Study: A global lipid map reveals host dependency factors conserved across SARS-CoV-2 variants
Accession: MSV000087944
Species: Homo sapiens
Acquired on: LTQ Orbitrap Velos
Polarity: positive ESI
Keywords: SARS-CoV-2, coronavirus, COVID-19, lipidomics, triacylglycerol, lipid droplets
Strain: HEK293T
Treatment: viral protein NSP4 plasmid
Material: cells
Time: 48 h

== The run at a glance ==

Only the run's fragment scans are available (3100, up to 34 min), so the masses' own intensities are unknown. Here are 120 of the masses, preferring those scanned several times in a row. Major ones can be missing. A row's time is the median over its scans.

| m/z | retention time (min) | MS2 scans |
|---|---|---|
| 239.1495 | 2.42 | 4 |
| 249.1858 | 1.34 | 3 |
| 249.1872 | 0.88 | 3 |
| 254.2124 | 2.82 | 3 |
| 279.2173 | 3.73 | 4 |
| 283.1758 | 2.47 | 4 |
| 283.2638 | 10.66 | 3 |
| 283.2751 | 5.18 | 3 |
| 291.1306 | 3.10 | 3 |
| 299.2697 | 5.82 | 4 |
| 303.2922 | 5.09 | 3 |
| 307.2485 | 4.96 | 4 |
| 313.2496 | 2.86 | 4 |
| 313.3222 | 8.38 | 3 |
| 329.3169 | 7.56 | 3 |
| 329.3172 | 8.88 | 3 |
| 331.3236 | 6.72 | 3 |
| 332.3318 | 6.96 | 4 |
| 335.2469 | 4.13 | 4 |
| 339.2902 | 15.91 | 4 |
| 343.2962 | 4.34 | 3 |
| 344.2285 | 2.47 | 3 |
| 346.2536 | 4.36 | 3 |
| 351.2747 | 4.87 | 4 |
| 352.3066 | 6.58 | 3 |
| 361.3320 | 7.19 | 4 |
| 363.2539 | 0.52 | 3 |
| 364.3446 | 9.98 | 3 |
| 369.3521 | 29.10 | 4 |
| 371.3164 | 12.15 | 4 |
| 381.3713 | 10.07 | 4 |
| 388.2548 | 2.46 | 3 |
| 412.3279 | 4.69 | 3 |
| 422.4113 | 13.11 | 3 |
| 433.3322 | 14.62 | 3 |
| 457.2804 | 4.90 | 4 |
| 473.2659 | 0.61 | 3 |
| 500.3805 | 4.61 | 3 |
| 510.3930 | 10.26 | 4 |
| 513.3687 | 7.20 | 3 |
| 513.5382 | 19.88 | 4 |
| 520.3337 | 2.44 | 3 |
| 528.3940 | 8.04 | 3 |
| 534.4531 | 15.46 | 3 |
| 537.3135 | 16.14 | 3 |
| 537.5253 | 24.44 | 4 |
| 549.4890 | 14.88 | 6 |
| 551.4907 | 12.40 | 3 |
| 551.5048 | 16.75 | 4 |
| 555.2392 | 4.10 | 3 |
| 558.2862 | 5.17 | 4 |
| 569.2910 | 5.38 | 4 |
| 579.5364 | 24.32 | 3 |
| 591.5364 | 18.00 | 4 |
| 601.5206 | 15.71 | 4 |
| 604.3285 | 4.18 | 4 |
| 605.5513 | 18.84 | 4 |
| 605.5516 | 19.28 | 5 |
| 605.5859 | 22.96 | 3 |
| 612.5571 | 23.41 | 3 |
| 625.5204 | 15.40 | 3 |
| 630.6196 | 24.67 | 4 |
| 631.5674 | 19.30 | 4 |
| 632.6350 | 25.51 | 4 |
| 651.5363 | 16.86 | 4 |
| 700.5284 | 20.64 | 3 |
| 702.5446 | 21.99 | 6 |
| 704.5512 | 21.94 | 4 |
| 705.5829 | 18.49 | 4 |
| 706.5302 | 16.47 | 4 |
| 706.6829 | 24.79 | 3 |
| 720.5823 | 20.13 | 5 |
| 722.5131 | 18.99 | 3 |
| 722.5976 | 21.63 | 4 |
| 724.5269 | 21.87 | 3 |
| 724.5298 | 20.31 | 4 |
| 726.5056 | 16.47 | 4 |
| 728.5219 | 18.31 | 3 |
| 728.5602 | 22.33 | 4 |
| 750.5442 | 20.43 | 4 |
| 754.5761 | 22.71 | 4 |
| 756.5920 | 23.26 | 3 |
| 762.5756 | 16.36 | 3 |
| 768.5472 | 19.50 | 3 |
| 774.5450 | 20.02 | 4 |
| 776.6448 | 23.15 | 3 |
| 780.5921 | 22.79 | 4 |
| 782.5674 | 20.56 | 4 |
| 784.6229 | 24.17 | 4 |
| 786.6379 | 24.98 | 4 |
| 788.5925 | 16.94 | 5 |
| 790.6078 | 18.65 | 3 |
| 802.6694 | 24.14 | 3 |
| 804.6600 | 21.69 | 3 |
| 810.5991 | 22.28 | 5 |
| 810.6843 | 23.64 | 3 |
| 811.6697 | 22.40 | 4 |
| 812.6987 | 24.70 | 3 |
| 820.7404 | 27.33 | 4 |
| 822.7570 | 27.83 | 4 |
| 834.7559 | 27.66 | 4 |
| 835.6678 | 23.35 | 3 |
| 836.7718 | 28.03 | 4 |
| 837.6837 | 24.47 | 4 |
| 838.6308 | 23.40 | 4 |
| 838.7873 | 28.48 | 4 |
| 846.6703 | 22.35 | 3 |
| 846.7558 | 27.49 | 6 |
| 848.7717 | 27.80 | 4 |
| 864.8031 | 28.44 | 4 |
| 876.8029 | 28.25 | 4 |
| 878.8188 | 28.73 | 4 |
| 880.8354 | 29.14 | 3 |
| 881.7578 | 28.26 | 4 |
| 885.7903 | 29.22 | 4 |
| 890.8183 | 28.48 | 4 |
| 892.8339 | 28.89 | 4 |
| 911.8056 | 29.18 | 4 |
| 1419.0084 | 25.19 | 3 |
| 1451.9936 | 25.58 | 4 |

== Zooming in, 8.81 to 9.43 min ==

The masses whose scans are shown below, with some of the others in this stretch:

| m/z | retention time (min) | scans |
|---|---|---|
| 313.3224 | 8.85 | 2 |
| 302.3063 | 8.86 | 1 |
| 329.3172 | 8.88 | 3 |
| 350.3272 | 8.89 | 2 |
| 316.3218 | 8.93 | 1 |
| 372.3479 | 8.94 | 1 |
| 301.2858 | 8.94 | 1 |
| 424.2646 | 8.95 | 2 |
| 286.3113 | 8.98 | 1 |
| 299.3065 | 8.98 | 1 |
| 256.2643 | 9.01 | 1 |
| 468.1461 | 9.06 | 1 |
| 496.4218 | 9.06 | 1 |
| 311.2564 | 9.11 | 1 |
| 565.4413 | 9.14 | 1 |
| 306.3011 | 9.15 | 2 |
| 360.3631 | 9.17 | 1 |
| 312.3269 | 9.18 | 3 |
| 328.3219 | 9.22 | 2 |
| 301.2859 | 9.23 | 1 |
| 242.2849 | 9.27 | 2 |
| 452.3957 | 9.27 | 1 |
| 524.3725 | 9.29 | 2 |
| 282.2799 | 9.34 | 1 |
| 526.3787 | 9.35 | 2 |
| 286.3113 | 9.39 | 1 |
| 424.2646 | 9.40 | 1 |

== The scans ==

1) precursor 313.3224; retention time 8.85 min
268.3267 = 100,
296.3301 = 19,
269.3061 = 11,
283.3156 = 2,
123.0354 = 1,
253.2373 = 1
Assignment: Composition C19H41N2O+; not identified further. This scan alone may not settle the call. Much of the strong signal is not assigned to this ion.

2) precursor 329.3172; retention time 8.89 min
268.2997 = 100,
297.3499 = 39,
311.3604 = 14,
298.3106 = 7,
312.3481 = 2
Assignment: Best ion formula, uncertain: C19H41N2O2+.
Peaks: 268.2997 C18H38N+ (loss of CH3NO2)

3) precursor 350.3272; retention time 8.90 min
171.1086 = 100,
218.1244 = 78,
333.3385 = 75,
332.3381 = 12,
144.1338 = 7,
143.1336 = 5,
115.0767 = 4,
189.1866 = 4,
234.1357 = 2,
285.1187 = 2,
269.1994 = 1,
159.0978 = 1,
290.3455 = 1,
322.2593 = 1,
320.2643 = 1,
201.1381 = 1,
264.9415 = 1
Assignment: Best ion formula, uncertain: C19H44NO4+. Another ion of the same compound would help confirm this. Much of the strong signal is not assigned to this ion.

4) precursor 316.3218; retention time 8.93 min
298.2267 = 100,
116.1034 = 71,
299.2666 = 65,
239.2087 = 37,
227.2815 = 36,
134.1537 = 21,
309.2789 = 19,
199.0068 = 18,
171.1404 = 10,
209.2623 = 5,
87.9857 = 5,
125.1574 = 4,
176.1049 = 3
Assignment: Best ion formula, uncertain: C19H42NO2+. Much of the strong signal is not assigned to this ion.

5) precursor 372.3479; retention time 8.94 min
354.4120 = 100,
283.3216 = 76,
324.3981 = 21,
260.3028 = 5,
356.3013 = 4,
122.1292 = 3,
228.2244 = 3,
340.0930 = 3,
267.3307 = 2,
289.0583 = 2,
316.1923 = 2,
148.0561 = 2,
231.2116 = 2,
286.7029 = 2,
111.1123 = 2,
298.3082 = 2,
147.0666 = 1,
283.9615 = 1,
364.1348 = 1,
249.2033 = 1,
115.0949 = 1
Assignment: Best ion formula, uncertain: C22H46NO3+. This scan alone may not settle the call. Much of the strong signal is not assigned to this ion.

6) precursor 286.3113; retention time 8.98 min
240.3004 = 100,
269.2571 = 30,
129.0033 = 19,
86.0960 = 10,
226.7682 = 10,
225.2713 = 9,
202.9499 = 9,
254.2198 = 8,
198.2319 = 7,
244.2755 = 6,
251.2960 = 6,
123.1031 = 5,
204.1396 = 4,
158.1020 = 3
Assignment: Best ion formula, uncertain: C18H40NO+. This scan alone may not settle the call. Much of the strong signal is not assigned to this ion.

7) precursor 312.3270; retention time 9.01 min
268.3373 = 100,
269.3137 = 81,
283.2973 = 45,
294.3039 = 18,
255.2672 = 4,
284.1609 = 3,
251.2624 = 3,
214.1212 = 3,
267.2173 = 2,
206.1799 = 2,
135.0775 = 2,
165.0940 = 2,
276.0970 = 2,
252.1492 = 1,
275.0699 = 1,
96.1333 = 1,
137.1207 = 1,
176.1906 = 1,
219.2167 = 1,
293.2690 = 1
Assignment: Best ion formula, uncertain: C20H42NO+. Another ion of the same compound would help confirm this.

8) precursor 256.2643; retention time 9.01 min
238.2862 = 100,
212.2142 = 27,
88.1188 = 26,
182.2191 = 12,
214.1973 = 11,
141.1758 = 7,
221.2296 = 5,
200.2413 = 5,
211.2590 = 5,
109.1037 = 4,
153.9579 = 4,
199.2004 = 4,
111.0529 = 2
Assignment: Best ion formula, uncertain: C16H34NO+. This scan alone may not settle the call. Much of the strong signal is not assigned to this ion.

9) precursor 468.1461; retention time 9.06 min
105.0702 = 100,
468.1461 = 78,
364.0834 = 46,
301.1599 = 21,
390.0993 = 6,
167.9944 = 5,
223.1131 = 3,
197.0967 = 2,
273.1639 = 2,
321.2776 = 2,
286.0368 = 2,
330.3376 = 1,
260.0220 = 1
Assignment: Best ion formula, uncertain: C29H26NOS2+.
Peaks: 105.0702 C8H9+; 167.9944 C7H6NS2+; 301.1599 C22H21O+; 364.0834 C21H18NOS2+; 390.0993 C23H20NOS2+ (loss of C6H6); 468.1461 C29H26NOS2+ (precursor)

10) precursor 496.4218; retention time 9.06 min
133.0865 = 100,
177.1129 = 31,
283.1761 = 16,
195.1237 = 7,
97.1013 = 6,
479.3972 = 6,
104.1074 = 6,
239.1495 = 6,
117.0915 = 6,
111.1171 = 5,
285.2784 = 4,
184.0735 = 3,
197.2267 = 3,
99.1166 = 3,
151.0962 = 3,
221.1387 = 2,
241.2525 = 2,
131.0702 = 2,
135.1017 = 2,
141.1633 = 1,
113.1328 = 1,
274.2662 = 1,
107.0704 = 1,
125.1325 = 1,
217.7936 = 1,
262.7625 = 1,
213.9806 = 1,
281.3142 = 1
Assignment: Tentatively 3,6,9,12,15,18-Hexaoxadotriacontan-1-ol, CCCCCCCCCCCCCCOCCOCCOCCOCCOCCOCCO or a related isomer (C26H54O7, [M+NH4]+). Class: Organooxygen compounds.
Peaks: 97.1013 C7H13+; 111.1171 C8H15+; 117.0915 C6H13O2+; 195.1237 C8H19O5+; 239.1495 C10H23O6+; 283.1761 C12H27O7+
Structure candidates for C26H54O7 [M+NH4]+, most likely first: 3,6,9,12,15,18-Hexaoxadotriacontan-1-ol, CCCCCCCCCCCCCCOCCOCCOCCOCCOCCOCCO, p=41%; CCCCCCCCCCCCC(C)OCCOCCOCCOCCOCCOCCO (in silico), p=7%; other, p=52%

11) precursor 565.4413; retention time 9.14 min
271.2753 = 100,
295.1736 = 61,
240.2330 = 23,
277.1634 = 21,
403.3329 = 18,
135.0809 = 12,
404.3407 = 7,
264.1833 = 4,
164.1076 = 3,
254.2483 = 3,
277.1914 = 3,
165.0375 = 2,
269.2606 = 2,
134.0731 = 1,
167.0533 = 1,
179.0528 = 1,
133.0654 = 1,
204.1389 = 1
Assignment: Small ions: 135.0809 C9H11O+. Tentative formulas, best first: C33H61N2O3S+, score 0.12.

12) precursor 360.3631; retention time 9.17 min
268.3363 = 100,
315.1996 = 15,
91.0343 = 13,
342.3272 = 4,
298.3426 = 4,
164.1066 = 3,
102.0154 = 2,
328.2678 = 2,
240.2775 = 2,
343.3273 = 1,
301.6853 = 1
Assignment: Composition C25H46N+; not identified further. This scan alone may not settle the call. Much of the strong signal is not assigned to this ion.

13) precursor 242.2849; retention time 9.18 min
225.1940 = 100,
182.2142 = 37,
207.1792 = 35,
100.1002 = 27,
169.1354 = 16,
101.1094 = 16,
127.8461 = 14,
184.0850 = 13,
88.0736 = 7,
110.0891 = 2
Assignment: Best ion formula, uncertain: C16H36N+. Much of the strong signal is not assigned to this ion.

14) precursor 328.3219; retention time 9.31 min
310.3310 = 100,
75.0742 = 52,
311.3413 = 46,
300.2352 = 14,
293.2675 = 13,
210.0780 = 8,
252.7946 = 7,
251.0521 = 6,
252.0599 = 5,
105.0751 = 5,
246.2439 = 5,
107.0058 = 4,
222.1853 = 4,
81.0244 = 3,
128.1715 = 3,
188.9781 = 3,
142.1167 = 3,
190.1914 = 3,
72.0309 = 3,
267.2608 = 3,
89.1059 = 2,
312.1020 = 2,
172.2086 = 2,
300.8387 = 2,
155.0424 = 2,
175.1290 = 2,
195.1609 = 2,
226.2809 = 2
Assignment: Best ion formula, uncertain: C20H42NO2+. Much of the strong signal is not assigned to this ion.

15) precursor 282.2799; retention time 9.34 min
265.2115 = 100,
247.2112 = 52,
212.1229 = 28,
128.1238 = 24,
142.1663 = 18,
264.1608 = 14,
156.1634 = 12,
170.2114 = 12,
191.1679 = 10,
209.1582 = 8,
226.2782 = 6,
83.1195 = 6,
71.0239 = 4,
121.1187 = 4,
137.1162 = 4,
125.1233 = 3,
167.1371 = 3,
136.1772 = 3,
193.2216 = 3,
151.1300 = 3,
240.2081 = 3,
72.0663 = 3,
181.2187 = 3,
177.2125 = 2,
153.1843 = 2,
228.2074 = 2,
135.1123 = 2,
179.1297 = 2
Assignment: Best ion formula, uncertain: C18H36NO+. Much of the strong signal is not assigned to this ion.

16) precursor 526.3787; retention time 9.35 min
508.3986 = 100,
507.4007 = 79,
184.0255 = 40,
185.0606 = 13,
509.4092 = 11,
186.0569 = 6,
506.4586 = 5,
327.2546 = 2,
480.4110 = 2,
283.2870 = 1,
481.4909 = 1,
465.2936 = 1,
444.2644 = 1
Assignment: Composition C26H55NO7P+; not identified further. What was isolated is the M+2 isotope of that ion.

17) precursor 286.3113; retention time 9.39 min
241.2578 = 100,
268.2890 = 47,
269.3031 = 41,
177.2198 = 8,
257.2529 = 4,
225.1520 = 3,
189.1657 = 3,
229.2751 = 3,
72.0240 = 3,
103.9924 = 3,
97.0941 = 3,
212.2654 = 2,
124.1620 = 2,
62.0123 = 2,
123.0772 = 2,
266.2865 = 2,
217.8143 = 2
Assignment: Best ion formula, uncertain: C18H40NO+. This scan alone may not settle the call. Much of the strong signal is not assigned to this ion.

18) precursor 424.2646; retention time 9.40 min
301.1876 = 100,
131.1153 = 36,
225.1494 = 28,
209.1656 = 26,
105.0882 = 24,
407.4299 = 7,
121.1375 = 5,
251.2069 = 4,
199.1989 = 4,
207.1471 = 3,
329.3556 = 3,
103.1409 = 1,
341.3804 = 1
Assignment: Composition C30H34NO+; not identified further. This scan alone may not settle the call. Much of the strong signal is not assigned to this ion.

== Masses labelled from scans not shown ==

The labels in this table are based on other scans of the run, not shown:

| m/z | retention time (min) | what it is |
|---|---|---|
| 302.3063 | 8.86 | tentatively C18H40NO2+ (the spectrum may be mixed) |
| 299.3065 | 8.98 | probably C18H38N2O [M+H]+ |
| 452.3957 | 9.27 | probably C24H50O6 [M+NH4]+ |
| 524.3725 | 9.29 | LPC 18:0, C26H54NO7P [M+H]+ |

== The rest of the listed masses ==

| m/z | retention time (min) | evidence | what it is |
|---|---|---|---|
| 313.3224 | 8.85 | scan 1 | probably C19H41N2O+ (the spectrum may be mixed) |
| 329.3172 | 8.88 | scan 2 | tentatively C19H41N2O2+ |
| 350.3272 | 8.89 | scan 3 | tentatively C19H44NO4+ (the spectrum may be mixed) |
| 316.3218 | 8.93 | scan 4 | tentatively C19H42NO2+ (the spectrum may be mixed) |
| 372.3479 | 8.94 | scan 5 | tentatively C22H46NO3+ (the spectrum may be mixed) |
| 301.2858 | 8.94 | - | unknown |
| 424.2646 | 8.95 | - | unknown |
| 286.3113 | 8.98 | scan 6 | tentatively C18H40NO+ (the spectrum may be mixed) |
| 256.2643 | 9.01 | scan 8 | tentatively C16H34NO+ (the spectrum may be mixed) |
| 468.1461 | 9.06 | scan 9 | tentatively C29H26NOS2+ |
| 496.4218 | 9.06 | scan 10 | tentatively 3,6,9,12,15,18-Hexaoxadotriacontan-1-ol or an isomer, C26H54O7 [M+NH4]+, usually a lab contaminant |
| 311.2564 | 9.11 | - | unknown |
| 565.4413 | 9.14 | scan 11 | unknown |
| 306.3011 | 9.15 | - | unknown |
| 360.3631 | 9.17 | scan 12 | probably C25H46N+ (the spectrum may be mixed) |
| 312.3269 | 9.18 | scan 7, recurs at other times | tentatively C20H42NO+ (perhaps background, or a peak's tail) |
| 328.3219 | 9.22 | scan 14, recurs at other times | tentatively C20H42NO2+ (the spectrum may be mixed) (perhaps background, or a peak's tail) |
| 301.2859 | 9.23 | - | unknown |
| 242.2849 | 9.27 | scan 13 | tentatively C16H36N+ (the spectrum may be mixed) |
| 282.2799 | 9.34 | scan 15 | tentatively C18H36NO+ (the spectrum may be mixed) |
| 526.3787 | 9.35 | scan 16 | perhaps an isotope peak of C26H55NO7P+ |
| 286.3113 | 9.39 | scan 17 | tentatively C18H40NO+ (the spectrum may be mixed) |
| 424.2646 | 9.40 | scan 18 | probably C30H34NO+ (the spectrum may be mixed) |